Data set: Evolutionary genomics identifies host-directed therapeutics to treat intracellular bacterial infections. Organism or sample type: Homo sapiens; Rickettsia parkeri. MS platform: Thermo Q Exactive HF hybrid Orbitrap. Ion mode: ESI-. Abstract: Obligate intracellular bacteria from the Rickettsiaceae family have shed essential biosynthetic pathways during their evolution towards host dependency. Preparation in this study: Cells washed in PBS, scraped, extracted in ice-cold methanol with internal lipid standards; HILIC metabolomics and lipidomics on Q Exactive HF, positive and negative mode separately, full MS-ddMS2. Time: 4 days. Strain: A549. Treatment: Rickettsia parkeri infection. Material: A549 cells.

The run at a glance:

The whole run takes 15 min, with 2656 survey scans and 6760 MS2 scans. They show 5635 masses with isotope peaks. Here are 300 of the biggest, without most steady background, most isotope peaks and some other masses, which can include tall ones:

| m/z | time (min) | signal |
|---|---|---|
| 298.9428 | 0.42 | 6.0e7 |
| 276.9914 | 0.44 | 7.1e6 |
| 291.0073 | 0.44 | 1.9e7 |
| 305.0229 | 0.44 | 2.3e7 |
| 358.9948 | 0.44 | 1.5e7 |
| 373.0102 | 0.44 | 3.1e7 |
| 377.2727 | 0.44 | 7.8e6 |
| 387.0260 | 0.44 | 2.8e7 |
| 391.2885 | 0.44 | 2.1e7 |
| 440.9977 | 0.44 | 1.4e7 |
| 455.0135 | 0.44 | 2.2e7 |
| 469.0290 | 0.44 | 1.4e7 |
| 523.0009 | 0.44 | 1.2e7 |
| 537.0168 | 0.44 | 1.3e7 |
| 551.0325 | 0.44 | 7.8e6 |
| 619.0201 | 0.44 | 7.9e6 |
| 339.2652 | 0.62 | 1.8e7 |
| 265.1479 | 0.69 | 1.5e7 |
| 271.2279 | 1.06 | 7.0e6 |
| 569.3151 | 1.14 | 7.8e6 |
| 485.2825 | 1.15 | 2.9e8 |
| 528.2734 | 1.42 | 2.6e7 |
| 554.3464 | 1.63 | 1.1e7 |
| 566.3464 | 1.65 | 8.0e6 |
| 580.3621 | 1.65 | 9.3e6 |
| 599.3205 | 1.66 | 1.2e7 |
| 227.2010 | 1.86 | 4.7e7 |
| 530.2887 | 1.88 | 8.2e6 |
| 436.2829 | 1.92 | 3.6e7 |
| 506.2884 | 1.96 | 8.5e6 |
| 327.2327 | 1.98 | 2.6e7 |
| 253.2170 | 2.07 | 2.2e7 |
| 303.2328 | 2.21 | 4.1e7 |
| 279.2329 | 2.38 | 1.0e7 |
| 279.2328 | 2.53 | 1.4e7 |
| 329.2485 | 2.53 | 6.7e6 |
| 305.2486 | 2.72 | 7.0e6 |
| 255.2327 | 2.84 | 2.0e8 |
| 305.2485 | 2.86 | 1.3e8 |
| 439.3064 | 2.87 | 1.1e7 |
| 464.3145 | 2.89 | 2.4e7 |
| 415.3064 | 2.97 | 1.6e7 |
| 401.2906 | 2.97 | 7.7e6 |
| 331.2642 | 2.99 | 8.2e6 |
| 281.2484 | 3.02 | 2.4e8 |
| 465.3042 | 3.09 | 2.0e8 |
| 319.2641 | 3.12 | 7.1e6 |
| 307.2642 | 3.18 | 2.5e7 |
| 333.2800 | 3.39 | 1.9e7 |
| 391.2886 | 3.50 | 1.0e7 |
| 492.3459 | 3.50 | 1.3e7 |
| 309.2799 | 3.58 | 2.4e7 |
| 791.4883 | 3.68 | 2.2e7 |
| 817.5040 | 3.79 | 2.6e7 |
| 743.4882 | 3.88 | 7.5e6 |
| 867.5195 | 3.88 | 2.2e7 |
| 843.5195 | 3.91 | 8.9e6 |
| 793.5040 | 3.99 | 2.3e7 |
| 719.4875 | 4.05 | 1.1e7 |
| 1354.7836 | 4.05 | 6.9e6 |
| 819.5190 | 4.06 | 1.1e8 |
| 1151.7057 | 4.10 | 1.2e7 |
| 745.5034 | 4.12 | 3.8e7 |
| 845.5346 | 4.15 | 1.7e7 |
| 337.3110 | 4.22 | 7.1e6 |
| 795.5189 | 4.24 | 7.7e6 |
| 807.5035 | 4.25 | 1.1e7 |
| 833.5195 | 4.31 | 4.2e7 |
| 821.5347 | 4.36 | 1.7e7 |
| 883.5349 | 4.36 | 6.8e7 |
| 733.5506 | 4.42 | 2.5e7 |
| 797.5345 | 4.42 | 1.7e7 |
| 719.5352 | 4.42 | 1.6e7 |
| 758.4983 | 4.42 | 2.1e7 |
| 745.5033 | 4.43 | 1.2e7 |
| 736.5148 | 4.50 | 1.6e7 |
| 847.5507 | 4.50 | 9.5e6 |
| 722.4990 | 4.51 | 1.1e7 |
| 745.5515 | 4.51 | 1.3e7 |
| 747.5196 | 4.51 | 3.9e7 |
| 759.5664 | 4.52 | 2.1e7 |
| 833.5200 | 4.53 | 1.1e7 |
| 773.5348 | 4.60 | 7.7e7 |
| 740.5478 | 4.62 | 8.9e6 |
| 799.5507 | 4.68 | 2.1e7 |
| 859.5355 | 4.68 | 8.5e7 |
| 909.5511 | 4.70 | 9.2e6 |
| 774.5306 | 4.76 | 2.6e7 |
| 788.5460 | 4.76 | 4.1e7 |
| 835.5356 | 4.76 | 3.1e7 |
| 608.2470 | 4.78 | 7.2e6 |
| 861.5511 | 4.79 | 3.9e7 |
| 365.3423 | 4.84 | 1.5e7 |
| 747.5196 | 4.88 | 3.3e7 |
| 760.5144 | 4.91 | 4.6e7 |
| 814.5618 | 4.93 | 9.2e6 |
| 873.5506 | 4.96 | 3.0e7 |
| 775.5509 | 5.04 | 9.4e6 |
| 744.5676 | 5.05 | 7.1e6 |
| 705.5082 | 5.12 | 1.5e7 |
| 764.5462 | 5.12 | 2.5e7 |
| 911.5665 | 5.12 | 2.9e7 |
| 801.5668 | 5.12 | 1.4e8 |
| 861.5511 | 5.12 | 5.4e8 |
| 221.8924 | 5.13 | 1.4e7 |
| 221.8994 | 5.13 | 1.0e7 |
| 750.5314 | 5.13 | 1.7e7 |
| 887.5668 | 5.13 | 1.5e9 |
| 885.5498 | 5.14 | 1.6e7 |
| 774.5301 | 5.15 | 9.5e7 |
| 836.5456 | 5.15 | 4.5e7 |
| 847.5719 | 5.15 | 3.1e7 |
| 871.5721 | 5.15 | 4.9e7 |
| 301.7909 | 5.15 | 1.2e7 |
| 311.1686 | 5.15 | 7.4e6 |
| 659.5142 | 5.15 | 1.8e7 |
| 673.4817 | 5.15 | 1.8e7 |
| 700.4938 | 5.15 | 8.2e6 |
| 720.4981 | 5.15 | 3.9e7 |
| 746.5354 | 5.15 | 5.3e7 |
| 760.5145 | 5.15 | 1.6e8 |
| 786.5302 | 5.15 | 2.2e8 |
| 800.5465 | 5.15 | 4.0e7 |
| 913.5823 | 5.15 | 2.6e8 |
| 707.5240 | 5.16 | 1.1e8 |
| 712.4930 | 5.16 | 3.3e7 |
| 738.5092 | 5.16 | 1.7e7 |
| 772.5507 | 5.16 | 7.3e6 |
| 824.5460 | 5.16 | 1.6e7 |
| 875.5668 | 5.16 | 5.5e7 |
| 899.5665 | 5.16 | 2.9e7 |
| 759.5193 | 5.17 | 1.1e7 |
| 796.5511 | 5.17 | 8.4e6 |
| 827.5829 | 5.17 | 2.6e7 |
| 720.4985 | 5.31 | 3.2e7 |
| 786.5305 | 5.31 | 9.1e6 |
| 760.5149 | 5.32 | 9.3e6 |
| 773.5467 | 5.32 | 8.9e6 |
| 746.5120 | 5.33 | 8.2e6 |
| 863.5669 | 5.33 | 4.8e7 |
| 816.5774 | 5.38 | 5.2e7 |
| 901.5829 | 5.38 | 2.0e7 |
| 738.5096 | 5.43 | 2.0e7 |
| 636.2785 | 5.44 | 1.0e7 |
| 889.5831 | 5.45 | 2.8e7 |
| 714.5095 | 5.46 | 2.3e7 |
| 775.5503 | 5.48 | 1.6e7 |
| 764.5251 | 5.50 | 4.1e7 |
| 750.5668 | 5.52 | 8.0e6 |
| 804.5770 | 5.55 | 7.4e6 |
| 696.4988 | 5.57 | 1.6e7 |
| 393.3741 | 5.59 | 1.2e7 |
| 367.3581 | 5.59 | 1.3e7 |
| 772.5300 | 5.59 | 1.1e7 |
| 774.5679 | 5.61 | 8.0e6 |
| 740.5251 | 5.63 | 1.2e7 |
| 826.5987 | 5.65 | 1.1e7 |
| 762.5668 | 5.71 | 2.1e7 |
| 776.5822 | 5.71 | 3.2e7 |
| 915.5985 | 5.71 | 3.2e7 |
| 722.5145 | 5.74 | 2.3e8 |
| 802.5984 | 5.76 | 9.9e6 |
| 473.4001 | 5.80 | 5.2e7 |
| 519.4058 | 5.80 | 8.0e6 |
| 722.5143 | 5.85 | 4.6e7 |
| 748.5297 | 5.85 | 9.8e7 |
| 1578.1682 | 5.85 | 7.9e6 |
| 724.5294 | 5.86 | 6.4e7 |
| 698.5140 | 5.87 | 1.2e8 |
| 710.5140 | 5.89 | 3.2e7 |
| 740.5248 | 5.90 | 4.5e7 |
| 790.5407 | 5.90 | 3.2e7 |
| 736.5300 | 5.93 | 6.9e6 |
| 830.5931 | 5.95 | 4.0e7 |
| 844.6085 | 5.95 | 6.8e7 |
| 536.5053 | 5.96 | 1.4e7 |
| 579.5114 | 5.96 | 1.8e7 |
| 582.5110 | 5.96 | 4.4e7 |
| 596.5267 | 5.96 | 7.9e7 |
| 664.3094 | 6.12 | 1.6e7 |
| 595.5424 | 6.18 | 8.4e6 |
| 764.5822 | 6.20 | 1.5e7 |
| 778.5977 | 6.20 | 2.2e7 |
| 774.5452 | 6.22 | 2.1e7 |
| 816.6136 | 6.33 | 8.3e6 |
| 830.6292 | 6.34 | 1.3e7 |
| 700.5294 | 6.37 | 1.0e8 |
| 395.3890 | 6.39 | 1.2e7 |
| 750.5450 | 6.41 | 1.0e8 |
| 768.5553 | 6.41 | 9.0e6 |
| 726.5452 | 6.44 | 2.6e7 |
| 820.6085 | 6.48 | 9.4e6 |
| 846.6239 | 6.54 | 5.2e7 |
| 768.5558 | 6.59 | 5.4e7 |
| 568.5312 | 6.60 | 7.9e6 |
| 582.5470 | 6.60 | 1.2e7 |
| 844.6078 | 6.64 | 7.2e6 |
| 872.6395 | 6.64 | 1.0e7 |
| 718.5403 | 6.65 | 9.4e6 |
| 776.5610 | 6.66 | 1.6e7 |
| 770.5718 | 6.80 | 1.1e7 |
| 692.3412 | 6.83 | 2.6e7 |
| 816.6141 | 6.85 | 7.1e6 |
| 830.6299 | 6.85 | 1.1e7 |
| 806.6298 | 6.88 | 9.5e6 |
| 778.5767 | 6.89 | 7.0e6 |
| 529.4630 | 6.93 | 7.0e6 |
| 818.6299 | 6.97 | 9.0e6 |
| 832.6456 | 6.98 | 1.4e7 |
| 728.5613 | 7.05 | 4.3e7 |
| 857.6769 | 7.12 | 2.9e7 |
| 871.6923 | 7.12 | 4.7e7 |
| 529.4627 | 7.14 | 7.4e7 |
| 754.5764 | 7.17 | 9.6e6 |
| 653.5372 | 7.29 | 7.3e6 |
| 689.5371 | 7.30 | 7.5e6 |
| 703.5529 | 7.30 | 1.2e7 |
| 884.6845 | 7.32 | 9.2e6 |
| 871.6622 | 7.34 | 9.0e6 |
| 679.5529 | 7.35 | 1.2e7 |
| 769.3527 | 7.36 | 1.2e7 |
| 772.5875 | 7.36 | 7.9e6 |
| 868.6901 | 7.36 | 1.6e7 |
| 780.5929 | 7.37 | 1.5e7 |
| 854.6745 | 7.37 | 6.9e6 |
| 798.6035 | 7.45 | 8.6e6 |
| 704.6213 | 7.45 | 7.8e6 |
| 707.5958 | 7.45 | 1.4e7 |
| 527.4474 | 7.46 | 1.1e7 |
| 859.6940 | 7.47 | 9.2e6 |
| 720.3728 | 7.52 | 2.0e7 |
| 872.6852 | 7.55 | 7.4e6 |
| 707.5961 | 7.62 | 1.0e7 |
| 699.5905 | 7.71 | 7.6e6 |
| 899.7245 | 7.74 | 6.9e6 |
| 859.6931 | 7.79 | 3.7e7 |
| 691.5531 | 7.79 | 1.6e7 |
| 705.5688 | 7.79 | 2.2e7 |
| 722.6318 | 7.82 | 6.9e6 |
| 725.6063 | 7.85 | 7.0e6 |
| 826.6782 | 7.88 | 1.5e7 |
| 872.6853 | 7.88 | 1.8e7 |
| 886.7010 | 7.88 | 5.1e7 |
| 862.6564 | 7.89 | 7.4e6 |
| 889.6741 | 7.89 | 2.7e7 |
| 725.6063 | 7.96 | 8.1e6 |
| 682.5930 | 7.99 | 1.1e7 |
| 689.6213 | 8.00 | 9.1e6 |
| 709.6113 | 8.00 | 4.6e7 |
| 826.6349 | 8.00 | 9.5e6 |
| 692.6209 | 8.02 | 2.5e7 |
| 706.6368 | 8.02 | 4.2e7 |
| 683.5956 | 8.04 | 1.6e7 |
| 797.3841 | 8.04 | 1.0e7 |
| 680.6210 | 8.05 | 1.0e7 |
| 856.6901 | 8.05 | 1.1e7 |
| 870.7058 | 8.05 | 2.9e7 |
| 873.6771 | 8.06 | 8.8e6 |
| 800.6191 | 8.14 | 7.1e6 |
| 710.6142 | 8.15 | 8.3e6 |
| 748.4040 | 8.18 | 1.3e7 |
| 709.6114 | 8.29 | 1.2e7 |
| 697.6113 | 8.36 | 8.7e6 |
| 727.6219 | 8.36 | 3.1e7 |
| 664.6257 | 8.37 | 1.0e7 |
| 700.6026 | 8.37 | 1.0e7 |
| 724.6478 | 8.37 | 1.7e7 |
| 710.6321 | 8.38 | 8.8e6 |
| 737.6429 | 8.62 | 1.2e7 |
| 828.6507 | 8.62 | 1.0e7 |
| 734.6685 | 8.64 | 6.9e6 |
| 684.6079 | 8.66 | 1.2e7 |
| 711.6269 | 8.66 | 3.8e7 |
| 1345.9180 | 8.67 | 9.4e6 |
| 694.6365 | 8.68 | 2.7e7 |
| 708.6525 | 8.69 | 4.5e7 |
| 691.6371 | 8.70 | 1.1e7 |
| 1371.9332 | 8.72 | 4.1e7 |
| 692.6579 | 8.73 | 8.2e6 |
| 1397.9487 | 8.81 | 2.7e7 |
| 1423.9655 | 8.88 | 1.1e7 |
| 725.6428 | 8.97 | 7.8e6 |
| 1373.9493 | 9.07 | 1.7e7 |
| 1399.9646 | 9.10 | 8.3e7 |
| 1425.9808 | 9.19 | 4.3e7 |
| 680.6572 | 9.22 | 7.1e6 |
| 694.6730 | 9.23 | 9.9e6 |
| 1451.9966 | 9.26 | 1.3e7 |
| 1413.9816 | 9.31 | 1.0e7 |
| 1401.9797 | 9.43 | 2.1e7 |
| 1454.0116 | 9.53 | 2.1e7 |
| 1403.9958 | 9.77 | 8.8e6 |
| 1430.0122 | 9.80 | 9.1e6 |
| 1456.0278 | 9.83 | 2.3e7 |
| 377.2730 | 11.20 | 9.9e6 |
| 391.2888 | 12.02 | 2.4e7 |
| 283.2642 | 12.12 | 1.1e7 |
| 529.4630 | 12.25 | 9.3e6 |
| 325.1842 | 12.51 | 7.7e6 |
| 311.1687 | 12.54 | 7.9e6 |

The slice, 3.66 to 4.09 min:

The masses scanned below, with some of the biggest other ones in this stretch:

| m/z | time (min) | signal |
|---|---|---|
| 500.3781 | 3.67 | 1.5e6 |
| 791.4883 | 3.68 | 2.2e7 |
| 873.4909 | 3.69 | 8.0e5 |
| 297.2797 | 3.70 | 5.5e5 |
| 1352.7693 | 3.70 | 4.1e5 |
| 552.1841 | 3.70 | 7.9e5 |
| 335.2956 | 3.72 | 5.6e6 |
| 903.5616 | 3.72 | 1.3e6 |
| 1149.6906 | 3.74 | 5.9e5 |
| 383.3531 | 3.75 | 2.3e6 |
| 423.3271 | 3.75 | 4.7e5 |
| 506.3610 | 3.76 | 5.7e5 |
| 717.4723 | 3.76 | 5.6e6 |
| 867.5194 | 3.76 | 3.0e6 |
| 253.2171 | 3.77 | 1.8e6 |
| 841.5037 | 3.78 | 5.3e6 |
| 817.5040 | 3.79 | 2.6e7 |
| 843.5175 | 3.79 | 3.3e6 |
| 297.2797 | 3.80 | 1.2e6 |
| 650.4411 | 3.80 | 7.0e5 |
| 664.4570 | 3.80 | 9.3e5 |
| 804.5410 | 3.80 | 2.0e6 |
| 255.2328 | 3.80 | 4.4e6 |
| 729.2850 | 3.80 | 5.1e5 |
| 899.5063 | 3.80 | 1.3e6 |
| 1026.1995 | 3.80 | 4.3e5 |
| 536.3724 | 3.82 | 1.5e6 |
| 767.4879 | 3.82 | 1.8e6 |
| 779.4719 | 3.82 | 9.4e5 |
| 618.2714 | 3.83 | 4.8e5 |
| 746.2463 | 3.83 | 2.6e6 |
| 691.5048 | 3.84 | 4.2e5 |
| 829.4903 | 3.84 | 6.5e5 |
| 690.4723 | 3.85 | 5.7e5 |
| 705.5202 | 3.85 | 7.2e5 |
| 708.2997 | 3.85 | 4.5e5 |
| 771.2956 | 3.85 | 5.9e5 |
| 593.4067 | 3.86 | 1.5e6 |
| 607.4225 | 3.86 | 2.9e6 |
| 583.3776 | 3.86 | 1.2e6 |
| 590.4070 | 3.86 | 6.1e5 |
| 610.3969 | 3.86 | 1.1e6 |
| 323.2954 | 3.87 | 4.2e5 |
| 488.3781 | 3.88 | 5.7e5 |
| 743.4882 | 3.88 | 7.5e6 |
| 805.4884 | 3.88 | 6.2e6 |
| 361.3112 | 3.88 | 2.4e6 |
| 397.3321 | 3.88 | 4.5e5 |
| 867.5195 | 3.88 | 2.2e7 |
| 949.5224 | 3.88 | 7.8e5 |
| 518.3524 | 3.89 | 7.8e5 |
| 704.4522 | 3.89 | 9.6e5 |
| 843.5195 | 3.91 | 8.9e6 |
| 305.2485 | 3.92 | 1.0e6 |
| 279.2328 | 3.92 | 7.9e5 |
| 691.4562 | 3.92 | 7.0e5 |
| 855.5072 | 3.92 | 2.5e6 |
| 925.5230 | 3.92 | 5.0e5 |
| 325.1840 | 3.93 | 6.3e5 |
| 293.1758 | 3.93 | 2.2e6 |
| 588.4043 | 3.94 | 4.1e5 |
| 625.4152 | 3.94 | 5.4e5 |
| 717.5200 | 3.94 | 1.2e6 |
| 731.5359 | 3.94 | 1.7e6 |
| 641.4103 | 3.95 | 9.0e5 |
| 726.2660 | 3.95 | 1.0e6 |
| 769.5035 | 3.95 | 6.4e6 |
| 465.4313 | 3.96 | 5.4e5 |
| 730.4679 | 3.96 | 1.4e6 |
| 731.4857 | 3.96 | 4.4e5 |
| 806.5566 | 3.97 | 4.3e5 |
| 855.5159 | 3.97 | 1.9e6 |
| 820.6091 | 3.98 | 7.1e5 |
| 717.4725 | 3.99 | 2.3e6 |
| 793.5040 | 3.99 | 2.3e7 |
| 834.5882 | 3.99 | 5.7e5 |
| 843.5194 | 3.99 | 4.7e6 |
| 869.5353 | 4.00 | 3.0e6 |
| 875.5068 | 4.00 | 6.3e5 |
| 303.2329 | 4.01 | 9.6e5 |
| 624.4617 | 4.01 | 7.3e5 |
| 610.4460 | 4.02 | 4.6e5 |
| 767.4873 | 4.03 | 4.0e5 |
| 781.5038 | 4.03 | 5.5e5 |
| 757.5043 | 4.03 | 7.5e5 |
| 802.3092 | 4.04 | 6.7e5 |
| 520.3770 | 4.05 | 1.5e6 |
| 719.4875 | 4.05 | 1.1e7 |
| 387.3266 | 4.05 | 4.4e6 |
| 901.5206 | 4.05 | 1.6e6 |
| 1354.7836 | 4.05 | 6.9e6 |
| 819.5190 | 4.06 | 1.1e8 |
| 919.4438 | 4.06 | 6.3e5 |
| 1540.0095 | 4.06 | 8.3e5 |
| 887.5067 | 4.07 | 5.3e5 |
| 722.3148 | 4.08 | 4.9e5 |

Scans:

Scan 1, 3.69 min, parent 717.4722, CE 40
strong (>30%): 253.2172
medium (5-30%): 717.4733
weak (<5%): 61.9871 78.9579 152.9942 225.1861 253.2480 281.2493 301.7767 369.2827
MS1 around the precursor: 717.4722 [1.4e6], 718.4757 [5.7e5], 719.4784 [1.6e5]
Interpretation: Fragments are those of a phosphatidylglycerol (or its isomer BMP). Mass fits PG 16:1_16:1, C38H71O10P, as [M-H]-.
Annotated peaks: 253.2172 C16H29O2-; 717.4733 C38H70O10P- precursor

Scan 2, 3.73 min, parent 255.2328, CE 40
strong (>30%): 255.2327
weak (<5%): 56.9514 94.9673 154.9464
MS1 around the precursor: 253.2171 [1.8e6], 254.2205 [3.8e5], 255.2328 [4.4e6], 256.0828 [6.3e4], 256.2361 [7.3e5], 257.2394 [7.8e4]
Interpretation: Tentative composition C16H31O2-. May be an in-source fragment.

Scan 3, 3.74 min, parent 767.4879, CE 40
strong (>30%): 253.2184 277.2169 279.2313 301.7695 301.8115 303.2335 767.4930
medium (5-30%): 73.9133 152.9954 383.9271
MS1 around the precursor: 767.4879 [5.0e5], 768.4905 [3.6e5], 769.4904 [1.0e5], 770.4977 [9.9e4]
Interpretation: phosphatidylglycerol (or its isomer BMP); PG 36:5; C42H73O10P; [M-H]-.
Annotated peaks: 152.9954 C3H6O5P-; 277.2169 C18H29O2-; 303.2335 C20H31O2-; 767.4930 C42H72O10P- precursor

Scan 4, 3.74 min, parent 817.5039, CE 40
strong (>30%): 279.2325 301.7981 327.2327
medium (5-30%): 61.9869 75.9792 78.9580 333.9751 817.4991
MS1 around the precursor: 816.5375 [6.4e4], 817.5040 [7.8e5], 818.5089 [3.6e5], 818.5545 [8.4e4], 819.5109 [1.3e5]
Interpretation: Tentative composition C46H74O10P-.
Annotated peaks: 78.9580 O3P-; 279.2325 C18H31O2-; 327.2327 C22H31O2-; 817.4991 C46H74O10P- precursor

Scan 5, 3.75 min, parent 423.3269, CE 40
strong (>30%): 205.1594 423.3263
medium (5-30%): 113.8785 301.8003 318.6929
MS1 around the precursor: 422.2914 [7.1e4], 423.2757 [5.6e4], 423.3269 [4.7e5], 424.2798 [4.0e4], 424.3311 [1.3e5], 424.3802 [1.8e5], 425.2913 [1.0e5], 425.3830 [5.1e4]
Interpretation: Ion C29H43O2-, likely [M-H]- of C29H44O2; structure open. Confidence 0.81. Class: Benzene and substituted derivatives.
Annotated peaks: 205.1594 C14H21O-; 423.3263 C29H43O2- precursor
Structure candidates for C29H44O2 [M-H]-, most likely first: Antioxidant 702, CC(C)(C)c1cc(Cc2cc(C(C)(C)C)c(O)c(C(C)(C)C)c2)cc(C(C)(C)C)c1O (0.27); CC(C)(C)c1cc(Cc2cc(C(C)(C)C)cc(C(C)(C)C)c2O)c(O)c(C(C)(C)C)c1 (0.06); CCCCCCCc1cc(C)cc(Cc2cc(C)cc(CCCCCCC)c2O)c1O (0.06); none of these (0.61)

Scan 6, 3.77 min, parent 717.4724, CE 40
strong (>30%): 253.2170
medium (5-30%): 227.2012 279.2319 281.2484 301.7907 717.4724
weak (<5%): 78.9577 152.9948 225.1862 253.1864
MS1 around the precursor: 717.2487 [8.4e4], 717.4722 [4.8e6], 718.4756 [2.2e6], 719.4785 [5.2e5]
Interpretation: The fragments point to phosphatidylglycerol (or its isomer BMP): PG 16:1_16:1, C38H71O10P, [M-H]-.
Annotated peaks: 225.1862 C14H25O2-; 227.2012 C14H27O2-; 253.2170 C16H29O2-; 279.2319 C18H31O2-; 281.2484 C18H33O2-; 717.4724 C38H70O10P- precursor

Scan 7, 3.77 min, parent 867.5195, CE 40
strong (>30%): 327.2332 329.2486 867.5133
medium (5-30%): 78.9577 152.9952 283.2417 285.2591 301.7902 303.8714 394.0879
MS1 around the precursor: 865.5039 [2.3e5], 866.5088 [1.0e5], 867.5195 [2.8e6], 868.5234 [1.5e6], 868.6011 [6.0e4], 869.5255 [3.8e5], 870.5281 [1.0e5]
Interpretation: Fragments are those of a phosphatidylglycerol (or its isomer BMP). Mass fits PG 22:5_22:6, C50H77O10P, as [M-H]-.
Annotated peaks: 152.9952 C3H6O5P-; 283.2417 C21H31-; 285.2591 C21H33-; 327.2332 C22H31O2-; 329.2486 C22H33O2-; 867.5133 C50H76O10P- precursor

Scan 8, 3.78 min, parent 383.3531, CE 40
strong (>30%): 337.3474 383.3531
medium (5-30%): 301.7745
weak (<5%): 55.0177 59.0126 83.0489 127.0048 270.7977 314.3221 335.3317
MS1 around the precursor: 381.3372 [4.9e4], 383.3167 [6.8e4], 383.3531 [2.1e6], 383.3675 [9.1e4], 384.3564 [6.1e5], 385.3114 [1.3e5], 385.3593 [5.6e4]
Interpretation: Ion formula C24H47O3-; adduct and structure open. Confidence 0.98. Class: Fatty Acyls. A better scan would help confirm this.
Annotated peaks: 335.3317 C23H43O-; 337.3474 C23H45O-; 383.3531 C24H47O3- precursor

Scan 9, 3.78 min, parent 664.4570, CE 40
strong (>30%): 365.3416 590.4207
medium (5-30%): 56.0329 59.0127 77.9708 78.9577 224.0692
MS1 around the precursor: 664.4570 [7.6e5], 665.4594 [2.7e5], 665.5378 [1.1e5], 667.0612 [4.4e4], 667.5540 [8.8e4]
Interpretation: A weak lead: LPC 24:1, C32H64NO7P, [M+CH3COO]-. Confidence 0.66.
Annotated peaks: 224.0692 C7H15NO5P-; 365.3416 C24H45O2-

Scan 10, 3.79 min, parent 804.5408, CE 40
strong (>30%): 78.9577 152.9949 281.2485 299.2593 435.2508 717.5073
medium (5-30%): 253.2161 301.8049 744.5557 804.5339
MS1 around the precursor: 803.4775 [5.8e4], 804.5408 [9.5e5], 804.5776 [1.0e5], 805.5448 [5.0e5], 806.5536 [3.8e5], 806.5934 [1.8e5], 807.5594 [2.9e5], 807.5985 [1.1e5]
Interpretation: Ion formula C42H79NO11P-; adduct and structure open. Confidence 0.97. Class: Glycerophospholipids.
Annotated peaks: 152.9949 C3H6O5P-; 253.2161 C16H29O2-; 281.2485 C18H33O2-; 299.2593 C18H35O3-; 435.2508 C21H40O7P-; 717.5073 C39H74O9P-; 804.5339 C42H79NO11P- precursor

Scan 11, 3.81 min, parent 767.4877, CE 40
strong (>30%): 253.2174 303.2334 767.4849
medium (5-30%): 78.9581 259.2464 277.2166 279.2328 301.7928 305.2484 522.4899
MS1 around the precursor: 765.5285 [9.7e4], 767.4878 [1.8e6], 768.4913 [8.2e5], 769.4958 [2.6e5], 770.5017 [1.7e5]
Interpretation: Ion C42H72O10P-, likely [M-H]- of C42H73O10P; structure open. Confidence 0.97. Class: Glycerophospholipids.
Annotated peaks: 78.9581 O3P-; 253.2174 C16H29O2-; 277.2166 C18H29O2-; 279.2328 C18H31O2-; 303.2334 C20H31O2-; 305.2484 C20H33O2-; 767.4849 C42H72O10P- precursor

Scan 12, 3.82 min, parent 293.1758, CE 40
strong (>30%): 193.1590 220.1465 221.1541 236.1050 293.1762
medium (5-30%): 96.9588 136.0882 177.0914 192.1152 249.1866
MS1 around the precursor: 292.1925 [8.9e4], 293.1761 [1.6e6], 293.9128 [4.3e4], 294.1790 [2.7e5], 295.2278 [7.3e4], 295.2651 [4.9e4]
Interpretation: Formula only (level 4): ion C17H25O4-; adduct uncertain.
Annotated peaks: 136.0882 C9H12O-•; 177.0914 C11H13O2-; 192.1152 C12H16O2-•; 193.1590 C13H21O-; 220.1465 C14H20O2-•; 221.1541 C14H21O2-; 236.1050 C13H16O4-•; 293.1762 C17H25O4- precursor

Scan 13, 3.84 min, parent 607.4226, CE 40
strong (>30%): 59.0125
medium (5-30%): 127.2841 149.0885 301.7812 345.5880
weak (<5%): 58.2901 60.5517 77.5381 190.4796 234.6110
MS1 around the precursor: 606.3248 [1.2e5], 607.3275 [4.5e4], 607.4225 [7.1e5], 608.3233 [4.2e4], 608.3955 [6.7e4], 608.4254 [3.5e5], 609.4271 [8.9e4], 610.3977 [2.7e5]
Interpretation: Tentative composition C35H59O8-.

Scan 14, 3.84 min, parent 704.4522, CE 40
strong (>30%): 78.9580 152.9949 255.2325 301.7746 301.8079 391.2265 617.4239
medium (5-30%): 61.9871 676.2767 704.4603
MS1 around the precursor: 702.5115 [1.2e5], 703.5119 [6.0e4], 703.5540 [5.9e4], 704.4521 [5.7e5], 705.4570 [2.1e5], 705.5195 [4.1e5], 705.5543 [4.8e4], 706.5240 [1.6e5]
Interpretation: Ion formula C36H67NO10P-; adduct and structure open. Confidence 1.00. Class: Glycerophospholipids.
Annotated peaks: 78.9580 O3P-; 152.9949 C3H6O5P-; 255.2325 C16H31O2-

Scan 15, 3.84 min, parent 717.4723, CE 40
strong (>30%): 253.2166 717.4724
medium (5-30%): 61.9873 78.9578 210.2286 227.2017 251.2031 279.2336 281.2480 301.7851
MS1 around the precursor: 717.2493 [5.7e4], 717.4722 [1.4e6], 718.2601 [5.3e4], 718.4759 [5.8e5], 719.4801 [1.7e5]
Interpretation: Ion formula C38H70O10P-; adduct and structure open. Confidence 0.99. Class: Glycerophospholipids.
Annotated peaks: 227.2017 C14H27O2-; 253.2166 C16H29O2-; 281.2480 C18H33O2-; 717.4724 C38H70O10P- precursor

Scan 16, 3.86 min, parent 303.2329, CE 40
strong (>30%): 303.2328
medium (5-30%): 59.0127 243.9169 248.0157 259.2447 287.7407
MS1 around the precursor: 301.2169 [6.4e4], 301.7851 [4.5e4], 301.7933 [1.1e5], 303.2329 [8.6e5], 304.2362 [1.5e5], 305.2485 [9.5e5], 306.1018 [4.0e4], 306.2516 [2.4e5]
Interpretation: Ion formula C20H31O2-; adduct and structure open. A better scan would help confirm this.

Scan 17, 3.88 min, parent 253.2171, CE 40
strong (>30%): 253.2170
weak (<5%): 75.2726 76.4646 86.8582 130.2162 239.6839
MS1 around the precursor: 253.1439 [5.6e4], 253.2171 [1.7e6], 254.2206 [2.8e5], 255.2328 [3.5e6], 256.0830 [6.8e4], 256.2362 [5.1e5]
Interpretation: Tentative composition C16H29O2-. A better scan would help confirm this.

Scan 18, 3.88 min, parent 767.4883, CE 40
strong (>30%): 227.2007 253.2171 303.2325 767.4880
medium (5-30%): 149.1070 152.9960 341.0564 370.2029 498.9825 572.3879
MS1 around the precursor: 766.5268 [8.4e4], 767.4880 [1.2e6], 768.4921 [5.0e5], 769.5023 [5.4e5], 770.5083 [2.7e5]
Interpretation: [M-H]- of PG 16:1_20:4, C42H73O10P (rule-based lipid annotation). Double-bond positions are not determined.
Annotated peaks: 152.9960 C3H6O5P-; 227.2007 C14H27O2-; 253.2171 C16H29O2-; 303.2325 C20H31O2-; 767.4880 C42H72O10P- precursor

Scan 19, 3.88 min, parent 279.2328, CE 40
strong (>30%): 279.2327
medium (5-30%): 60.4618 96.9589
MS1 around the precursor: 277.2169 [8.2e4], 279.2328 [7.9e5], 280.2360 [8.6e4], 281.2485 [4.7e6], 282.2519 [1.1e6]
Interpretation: Ion formula C18H31O2-; adduct and structure open. A better scan would help confirm this.

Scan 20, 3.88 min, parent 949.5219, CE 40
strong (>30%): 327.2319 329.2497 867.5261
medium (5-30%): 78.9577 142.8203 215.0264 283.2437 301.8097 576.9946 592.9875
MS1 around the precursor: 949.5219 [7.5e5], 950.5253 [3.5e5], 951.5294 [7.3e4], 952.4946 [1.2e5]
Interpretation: Tentative composition C47H83O15P2-. A better scan would help confirm this.

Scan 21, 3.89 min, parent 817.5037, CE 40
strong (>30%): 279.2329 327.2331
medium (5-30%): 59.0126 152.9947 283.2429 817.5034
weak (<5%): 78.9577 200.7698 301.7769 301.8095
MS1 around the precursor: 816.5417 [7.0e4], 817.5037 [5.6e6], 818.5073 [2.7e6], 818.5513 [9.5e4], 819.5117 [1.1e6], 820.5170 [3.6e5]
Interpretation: PG 18:2_22:6, C46H75O10P, [M-H]-; phosphatidylglycerol (or its isomer BMP) by its class-specific fragments.
Annotated peaks: 152.9947 C3H6O5P-; 279.2329 C18H31O2-; 283.2429 C21H31-; 327.2331 C22H31O2-; 817.5034 C46H74O10P- precursor

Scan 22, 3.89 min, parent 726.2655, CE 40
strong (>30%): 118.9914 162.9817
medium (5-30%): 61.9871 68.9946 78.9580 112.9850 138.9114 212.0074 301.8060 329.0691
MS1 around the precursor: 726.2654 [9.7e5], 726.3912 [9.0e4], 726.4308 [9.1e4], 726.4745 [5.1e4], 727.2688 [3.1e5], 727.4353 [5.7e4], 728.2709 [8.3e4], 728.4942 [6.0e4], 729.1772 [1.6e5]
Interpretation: Unknown.

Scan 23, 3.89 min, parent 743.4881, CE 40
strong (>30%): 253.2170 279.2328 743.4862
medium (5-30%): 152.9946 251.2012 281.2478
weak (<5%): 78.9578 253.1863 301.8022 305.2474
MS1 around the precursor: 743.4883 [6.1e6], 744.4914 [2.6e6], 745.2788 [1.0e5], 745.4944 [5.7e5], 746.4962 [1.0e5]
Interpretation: The fragments point to phosphatidylglycerol (or its isomer BMP): PG 16:1_18:2, C40H73O10P, [M-H]-.
Annotated peaks: 152.9946 C3H6O5P-; 251.2012 C16H27O2-; 253.2170 C16H29O2-; 279.2328 C18H31O2-; 281.2478 C18H33O2-; 743.4862 C40H72O10P- precursor

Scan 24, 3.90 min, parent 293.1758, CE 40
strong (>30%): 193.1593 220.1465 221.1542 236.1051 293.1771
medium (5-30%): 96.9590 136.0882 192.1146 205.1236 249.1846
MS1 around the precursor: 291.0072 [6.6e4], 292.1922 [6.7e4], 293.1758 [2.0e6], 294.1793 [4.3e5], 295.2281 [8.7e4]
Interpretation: Precursor ion composition C17H25O4-; no structure assigned.
Annotated peaks: 136.0882 C9H12O-•; 192.1146 C12H16O2-•; 193.1593 C13H21O-; 205.1236 C13H17O2-; 220.1465 C14H20O2-•; 221.1542 C14H21O2-; 236.1051 C13H16O4-•; 249.1846 C16H25O2-; 293.1771 C17H25O4- precursor

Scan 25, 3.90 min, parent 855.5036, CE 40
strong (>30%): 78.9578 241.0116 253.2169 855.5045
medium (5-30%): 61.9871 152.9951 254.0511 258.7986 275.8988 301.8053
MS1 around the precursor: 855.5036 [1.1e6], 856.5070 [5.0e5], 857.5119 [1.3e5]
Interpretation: Ion formula C45H76O13P-; adduct and structure open.

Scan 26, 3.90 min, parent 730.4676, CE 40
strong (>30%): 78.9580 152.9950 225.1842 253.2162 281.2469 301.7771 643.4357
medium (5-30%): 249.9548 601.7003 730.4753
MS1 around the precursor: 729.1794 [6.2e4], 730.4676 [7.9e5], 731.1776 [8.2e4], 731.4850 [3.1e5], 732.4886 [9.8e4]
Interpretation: Fragments are those of a phosphatidylserine. Mass fits PS 32:2, C38H70NO10P, as [M-H]-.
Annotated peaks: 78.9580 O3P-; 152.9950 C3H6O5P-; 253.2162 C16H29O2-

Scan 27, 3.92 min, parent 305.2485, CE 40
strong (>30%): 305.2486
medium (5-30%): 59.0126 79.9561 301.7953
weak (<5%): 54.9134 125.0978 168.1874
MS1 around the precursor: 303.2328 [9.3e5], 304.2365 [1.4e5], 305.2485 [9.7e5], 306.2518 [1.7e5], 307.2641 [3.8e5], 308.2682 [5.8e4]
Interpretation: Tentative composition C20H33O2-. A better scan would help confirm this.

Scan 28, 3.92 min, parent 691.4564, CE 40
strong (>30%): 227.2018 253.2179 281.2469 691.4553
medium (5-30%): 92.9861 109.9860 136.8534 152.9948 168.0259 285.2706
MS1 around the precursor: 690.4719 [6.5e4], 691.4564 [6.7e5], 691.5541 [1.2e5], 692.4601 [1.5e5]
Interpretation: The fragments point to phosphatidylglycerol (or its isomer BMP): PG 14:0_16:1, C36H69O10P, [M-H]-.
Annotated peaks: 152.9948 C3H6O5P-; 227.2018 C14H27O2-; 691.4553 C36H68O10P- precursor

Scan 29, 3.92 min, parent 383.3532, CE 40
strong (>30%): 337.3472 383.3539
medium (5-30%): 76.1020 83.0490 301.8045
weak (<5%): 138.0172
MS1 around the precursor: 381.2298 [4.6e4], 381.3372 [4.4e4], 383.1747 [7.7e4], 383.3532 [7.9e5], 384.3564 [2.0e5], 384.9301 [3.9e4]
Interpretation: Ion formula C24H47O3-; adduct and structure open. Confidence 0.98. Class: Fatty Acyls.
Annotated peaks: 337.3472 C23H45O-; 383.3539 C24H47O3- precursor

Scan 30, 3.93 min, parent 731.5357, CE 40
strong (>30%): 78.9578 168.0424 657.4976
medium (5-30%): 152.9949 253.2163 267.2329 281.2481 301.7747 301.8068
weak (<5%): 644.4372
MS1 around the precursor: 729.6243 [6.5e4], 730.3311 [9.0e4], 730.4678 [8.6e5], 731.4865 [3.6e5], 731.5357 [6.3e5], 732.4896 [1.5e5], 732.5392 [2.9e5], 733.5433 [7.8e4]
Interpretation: Ion formula C39H76N2O8P-; adduct and structure open. Confidence 0.99. Class: Sphingolipids.
Annotated peaks: 152.9949 C3H6O5P-; 168.0424 C4H11NO4P-; 253.2163 C16H29O2-; 267.2329 C17H31O2-; 281.2481 C18H33O2-; 657.4976 C36H70N2O6P-

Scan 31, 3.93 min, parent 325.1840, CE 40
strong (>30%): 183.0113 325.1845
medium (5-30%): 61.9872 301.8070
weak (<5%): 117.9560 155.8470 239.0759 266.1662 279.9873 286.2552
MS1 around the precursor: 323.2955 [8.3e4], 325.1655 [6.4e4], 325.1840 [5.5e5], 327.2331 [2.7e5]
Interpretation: Ion formula C18H29O3S-; adduct and structure open. Confidence 0.92. Class: Benzene and substituted derivatives. A better scan would help confirm this.
Annotated peaks: 183.0113 C8H7O3S-; 325.1845 C18H29O3S- precursor

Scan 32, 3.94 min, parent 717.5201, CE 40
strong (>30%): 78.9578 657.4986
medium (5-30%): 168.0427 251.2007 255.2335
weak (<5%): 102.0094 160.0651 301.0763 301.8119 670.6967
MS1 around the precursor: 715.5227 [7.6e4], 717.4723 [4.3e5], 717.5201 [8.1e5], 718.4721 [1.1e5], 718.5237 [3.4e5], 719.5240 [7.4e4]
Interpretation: [M+HCOO]- of SM 32:2;O2, C37H73N2O6P (rule-based lipid annotation).
Annotated peaks: 168.0427 C4H11NO4P-; 251.2007 C16H27O2-; 255.2335 C16H31O2-; 657.4986 C36H70N2O6P-

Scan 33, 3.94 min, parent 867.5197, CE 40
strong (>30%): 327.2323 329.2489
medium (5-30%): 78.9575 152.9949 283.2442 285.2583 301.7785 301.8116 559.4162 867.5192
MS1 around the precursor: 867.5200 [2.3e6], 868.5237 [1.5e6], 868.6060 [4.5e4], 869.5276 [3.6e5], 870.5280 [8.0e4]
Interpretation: phosphatidylglycerol (or its isomer BMP); PG 22:5_22:6; C50H77O10P; [M-H]-.
Annotated peaks: 152.9949 C3H6O5P-; 285.2583 C21H33-; 327.2323 C22H31O2-; 329.2489 C22H33O2-; 559.4162 C38H55O3-; 867.5192 C50H76O10P- precursor

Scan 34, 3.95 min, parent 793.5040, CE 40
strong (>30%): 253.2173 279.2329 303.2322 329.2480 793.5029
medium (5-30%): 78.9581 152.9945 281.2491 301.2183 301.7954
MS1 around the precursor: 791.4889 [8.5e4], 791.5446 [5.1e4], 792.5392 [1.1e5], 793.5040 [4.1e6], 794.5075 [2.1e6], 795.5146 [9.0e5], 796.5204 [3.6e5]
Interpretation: Fragments are those of a phosphatidylglycerol (or its isomer BMP). Mass fits PG 38:6, C44H75O10P, as [M-H]-. Only the total of carbons and double bonds is known.
Annotated peaks: 78.9581 O3P-; 253.2173 C16H29O2-; 279.2329 C18H31O2-; 303.2322 C20H31O2-; 329.2480 C22H33O2-; 793.5029 C44H74O10P- precursor

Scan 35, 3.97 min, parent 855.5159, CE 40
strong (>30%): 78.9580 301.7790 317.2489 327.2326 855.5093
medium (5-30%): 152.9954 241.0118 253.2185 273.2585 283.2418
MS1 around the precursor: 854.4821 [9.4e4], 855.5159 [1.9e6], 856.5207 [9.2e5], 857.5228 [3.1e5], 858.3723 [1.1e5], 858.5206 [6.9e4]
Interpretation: [M-H]- of PG 21:4_22:6, C49H77O10P (rule-based lipid annotation). Double-bond positions are not determined.
Annotated peaks: 78.9580 O3P-; 152.9954 C3H6O5P-; 241.0118 C6H10O8P-; 273.2585 C20H33-; 283.2418 C21H31-; 317.2489 C21H33O2-; 327.2326 C22H31O2-; 855.5093 C49H76O10P- precursor

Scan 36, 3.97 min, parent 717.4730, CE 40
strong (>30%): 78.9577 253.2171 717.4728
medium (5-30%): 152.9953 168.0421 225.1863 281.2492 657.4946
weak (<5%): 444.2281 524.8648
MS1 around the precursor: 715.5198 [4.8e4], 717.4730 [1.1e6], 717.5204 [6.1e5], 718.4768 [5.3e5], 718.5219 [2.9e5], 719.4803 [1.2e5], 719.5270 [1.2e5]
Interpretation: Lipid: PG 16:1_16:1 (C38H71O10P, [M-H]-). Chain lengths come from the fragments; sn-positions and double-bond positions are open.
Annotated peaks: 152.9953 C3H6O5P-; 168.0421 C8H8O4-•; 225.1863 C14H25O2-; 253.2171 C16H29O2-; 717.4728 C38H70O10P- precursor

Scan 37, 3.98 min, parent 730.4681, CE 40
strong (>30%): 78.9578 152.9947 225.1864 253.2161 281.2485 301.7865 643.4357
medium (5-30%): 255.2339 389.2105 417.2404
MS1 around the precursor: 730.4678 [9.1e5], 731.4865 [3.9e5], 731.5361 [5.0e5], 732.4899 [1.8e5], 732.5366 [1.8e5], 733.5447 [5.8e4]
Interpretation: PS 32:2, C38H70NO10P, [M-H]-; phosphatidylserine by its class-specific fragments.
Annotated peaks: 152.9947 C3H6O5P-; 225.1864 C14H25O2-; 253.2161 C16H29O2-; 281.2485 C18H33O2-; 417.2404 C21H38O6P-

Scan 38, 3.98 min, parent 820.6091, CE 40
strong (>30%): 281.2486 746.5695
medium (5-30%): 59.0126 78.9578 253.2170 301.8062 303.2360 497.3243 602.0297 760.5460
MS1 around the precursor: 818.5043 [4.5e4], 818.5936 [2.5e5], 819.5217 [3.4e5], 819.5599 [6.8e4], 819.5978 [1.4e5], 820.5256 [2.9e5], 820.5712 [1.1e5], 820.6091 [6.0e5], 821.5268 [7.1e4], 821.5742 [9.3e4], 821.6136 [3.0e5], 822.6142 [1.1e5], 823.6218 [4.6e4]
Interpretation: A weak lead: PC 34:0, C42H84NO8P, [M+CH3COO]-. Confidence 0.63.
Annotated peaks: 253.2170 C16H29O2-; 281.2486 C18H33O2-; 497.3243 C24H50O8P-; 746.5695 C41H81NO8P-; 760.5460 C41H79NO9P-

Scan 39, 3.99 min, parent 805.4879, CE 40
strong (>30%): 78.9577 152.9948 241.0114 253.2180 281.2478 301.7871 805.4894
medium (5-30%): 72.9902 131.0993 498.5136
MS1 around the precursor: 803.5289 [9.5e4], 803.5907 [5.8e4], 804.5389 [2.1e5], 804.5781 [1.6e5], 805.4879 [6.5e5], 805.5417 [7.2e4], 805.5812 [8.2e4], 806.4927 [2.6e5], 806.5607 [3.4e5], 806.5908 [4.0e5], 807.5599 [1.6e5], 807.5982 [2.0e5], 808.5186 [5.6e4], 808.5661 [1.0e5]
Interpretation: The fragments point to phosphatidylinositol: PI 16:1_16:1, C41H75O13P, [M-H]-.
Annotated peaks: 152.9948 C3H6O5P-; 241.0114 C6H10O8P-; 281.2478 C18H33O2-; 805.4894 C41H74O13P- precursor

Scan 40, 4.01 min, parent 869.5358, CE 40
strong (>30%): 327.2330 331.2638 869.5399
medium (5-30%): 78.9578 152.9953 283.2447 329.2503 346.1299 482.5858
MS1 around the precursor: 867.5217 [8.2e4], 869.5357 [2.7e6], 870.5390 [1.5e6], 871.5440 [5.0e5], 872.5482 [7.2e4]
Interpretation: phosphatidylglycerol (or its isomer BMP); PG 22:4_22:6; C50H79O10P; [M-H]-.
Annotated peaks: 152.9953 C3H6O5P-; 327.2330 C22H31O2-; 331.2638 C22H35O2-; 869.5399 C50H78O10P- precursor

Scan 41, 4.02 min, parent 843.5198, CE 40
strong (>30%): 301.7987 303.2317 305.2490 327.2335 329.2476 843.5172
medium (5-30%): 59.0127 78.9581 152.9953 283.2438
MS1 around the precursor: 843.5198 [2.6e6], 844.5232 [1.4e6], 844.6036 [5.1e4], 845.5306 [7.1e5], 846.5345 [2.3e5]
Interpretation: Fragments are those of a phosphatidylglycerol (or its isomer BMP). Mass fits PG 42:9, C48H77O10P, as [M-H]-.
Annotated peaks: 78.9581 O3P-; 152.9953 C3H6O5P-; 303.2317 C20H31O2-; 305.2490 C20H33O2-; 327.2335 C22H31O2-; 329.2476 C22H33O2-; 843.5172 C48H76O10P- precursor

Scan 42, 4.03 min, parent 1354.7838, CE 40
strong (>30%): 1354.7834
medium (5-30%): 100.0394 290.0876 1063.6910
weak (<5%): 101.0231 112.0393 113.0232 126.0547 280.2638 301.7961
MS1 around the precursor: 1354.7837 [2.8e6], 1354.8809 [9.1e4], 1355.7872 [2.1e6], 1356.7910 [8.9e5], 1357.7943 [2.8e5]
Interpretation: Ion formula C65H116N3O26-; adduct and structure open. Confidence 0.91.
Annotated peaks: 100.0394 C4H6NO2-; 112.0393 C5H6NO2-; 113.0232 C3H3N3O2-•; 280.2638 C18H34NO-; 290.0876 C11H16NO8-; 1354.7834 C65H116N3O26- precursor

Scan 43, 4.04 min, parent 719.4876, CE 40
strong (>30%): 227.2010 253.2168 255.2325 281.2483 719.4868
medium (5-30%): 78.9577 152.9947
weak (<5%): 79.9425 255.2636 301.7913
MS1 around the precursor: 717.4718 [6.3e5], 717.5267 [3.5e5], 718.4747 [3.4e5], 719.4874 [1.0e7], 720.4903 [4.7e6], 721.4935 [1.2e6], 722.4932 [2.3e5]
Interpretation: Level 3: PG 32:1 | C38H73O10P | [M-H]-.
Annotated peaks: 152.9947 C3H6O5P-; 227.2010 C14H27O2-; 253.2168 C16H29O2-; 255.2325 C16H31O2-; 281.2483 C18H33O2-; 719.4868 C38H72O10P- precursor

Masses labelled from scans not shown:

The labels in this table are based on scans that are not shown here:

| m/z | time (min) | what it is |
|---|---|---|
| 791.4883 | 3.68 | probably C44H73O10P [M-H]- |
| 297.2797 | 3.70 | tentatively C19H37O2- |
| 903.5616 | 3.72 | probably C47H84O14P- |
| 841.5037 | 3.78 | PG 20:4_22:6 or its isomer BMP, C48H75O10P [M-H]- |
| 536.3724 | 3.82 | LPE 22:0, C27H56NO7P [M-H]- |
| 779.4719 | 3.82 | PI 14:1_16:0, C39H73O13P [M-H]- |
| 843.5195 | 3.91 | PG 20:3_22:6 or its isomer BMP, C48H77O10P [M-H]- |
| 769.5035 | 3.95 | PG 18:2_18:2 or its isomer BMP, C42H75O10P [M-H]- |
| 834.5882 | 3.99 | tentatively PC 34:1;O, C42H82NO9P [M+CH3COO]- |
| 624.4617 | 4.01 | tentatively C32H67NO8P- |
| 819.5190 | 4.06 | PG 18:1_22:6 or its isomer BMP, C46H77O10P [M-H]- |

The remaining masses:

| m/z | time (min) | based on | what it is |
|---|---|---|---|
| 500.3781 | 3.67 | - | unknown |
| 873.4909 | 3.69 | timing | probably [M-H+CH3COONa]- of the molecule that gives 791.4883 (C44H73O10P) |
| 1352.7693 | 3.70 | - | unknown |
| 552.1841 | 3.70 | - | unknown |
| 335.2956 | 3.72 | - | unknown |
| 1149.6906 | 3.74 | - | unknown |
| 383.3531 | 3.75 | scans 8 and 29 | probably C24H47O3- |
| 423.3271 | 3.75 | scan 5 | probably C29H44O2 [M-H]- |
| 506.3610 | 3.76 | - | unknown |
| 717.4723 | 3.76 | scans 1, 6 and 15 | PG 16:1_16:1 or its isomer BMP, C38H71O10P [M-H]- |
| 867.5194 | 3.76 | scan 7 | PG 22:5_22:6 or its isomer BMP, C50H77O10P [M-H]- |
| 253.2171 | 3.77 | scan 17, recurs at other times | tentatively C16H29O2- (perhaps background, or a peak's tail) |
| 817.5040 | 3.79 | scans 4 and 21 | PG 18:2_22:6 or its isomer BMP, C46H75O10P [M-H]- |
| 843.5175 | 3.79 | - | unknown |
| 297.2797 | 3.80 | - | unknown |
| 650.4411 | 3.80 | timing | probably [M+HCOO]- of the molecule that gives 664.4570 (tentatively LPC 24:1) |
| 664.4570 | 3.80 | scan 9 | tentatively LPC 24:1, C32H64NO7P [M+CH3COO]- |
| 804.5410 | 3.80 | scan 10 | C42H79NO11P- |
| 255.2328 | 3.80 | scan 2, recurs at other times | tentatively C16H31O2- (perhaps background, or a peak's tail) |
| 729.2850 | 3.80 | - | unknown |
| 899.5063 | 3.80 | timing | probably [M-H+CH3COONa]- of the molecule that gives 817.5040 (PG 18:2_22:6 or its isomer BMP) |
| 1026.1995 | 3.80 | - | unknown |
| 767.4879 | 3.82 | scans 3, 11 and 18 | PG 36:5 or its isomer BMP, C42H73O10P [M-H]- |
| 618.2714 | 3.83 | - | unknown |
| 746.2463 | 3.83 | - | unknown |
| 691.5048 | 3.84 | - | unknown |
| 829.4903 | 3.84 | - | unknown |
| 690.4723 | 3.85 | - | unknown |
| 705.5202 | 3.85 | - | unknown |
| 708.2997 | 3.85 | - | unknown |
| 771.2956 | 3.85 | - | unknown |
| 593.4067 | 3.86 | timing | probably [M+HCOO]- of the molecule that gives 607.4225 (tentatively C33H56O6) |
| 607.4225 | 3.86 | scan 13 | tentatively C35H59O8-, which with 593.4067, 583.3776 and 610.3969 fits [M+CH3COO]- of C33H56O6 |
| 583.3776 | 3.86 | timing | probably [M+Cl]- of the molecule that gives 607.4225 (tentatively C33H56O6) |
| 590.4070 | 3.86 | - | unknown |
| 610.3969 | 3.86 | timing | probably [M+NO3]- of the molecule that gives 607.4225 (tentatively C33H56O6) |
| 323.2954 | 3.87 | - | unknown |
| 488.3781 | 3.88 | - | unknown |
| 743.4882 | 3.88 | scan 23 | PG 16:1_18:2 or its isomer BMP, C40H73O10P [M-H]- |
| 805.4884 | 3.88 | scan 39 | PI 16:1_16:1, C41H75O13P [M-H]- |
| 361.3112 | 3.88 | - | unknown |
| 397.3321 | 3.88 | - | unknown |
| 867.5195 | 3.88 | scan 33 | PG 22:5_22:6 or its isomer BMP, C50H77O10P [M-H]- |
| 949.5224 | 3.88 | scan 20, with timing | tentatively C47H83O15P2-, though it may just be [M-H+CH3COONa]- of the molecule that gives 867.5195 (PG 22:5_22:6 or its isomer BMP) |
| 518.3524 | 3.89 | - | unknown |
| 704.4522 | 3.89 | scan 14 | C36H67NO10P- |
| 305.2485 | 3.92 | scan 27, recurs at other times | tentatively C20H33O2- (perhaps background, or a peak's tail) |
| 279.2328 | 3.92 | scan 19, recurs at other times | probably C18H31O2- (perhaps background, or a peak's tail) |
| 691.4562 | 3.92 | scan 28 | PG 14:0_16:1 or its isomer BMP, C36H69O10P [M-H]- |
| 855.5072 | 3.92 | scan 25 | probably C45H76O13P- |
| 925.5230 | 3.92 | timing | probably [M-H+CH3COONa]- of the molecule that gives 843.5195 (PG 20:3_22:6 or its isomer BMP) |
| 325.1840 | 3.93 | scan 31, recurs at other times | probably C18H29O3S- (perhaps background, or a peak's tail) |
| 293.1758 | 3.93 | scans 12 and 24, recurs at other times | C17H25O4- (perhaps background, or a peak's tail) |
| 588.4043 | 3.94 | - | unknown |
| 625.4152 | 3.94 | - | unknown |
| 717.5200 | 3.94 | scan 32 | SM 32:2;O2, C37H73N2O6P [M+HCOO]- |
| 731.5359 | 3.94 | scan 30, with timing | probably [M+CH3COO]- of the molecule that gives 717.5200 (SM 32:2;O2) |
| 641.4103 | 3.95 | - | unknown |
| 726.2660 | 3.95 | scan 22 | unknown |
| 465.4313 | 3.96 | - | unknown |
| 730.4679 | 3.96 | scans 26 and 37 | PS 32:2, C38H70NO10P [M-H]- |
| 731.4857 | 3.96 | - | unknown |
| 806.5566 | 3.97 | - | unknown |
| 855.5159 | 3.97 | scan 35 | PG 21:4_22:6 or its isomer BMP, C49H77O10P [M-H]- |
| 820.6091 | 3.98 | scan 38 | tentatively PC 34:0, C42H84NO8P [M+CH3COO]- |
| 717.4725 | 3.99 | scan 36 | PG 16:1_16:1 or its isomer BMP, C38H71O10P [M-H]- |
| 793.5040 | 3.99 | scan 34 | PG 38:6 or its isomer BMP, C44H75O10P [M-H]- |
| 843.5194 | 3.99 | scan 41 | PG 42:9 or its isomer BMP, C48H77O10P [M-H]- |
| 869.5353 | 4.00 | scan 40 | PG 22:4_22:6 or its isomer BMP, C50H79O10P [M-H]- |
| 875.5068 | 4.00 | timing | probably [M-H+CH3COONa]- of the molecule that gives 793.5040 (PG 38:6 or its isomer BMP) |
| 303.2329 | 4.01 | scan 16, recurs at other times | probably C20H31O2- (perhaps background, or a peak's tail) |
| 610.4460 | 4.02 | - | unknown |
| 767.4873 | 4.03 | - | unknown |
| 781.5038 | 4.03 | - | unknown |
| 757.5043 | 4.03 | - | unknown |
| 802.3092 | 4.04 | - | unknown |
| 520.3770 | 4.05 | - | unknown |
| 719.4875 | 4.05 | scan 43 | PG 32:1 or its isomer BMP, C38H73O10P [M-H]- |
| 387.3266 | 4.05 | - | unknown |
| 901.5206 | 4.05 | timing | probably [M-H+CH3COONa]- of the molecule that gives 819.5190 (PG 18:1_22:6 or its isomer BMP) |
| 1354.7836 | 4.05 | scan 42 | C65H116N3O26- |
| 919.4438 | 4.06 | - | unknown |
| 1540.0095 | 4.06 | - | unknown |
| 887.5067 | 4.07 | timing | probably [M-H+HCOONa]- of the molecule that gives 819.5190 (PG 18:1_22:6 or its isomer BMP) |
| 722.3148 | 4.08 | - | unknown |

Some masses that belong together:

- At 3.68 min, 2 masses probably come from one molecule, C44H73O10P: 791.4883 [M-H]- and 873.4909 [M-H+CH3COONa]-.
- At 3.79 min, 2 masses probably come from one molecule, PG 18:2_22:6 or its isomer BMP (C46H75O10P): 817.5040 [M-H]- and 899.5063 [M-H+CH3COONa]-.
- At 3.80 min, 2 masses probably come from one molecule, tentatively LPC 24:1 (C32H64NO7P): 664.4570 [M+CH3COO]- and 650.4411 [M+HCOO]-.
- At 3.86 min, 4 masses probably come from one molecule, C33H56O6: 607.4225 [M+CH3COO]-, 593.4067 [M+HCOO]-, 583.3776 [M+Cl]- and 610.3969 [M+NO3]-.
- At 3.91 min, 2 masses probably come from one molecule, PG 20:3_22:6 or its isomer BMP (C48H77O10P): 843.5195 [M-H]- and 925.5230 [M-H+CH3COONa]-.
- At 3.94 min, 2 masses probably come from one molecule, SM 32:2;O2 (C37H73N2O6P): 717.5200 [M+HCOO]- and 731.5359 [M+CH3COO]-.
- At 3.99 min, 2 masses probably come from one molecule, PG 38:6 or its isomer BMP (C44H75O10P): 793.5040 [M-H]- and 875.5068 [M-H+CH3COONa]-.
- At 4.06 min, 3 masses probably come from one molecule, PG 18:1_22:6 or its isomer BMP (C46H77O10P): 819.5190 [M-H]-, 887.5067 [M-H+HCOONa]- and 901.5206 [M-H+CH3COONa]-.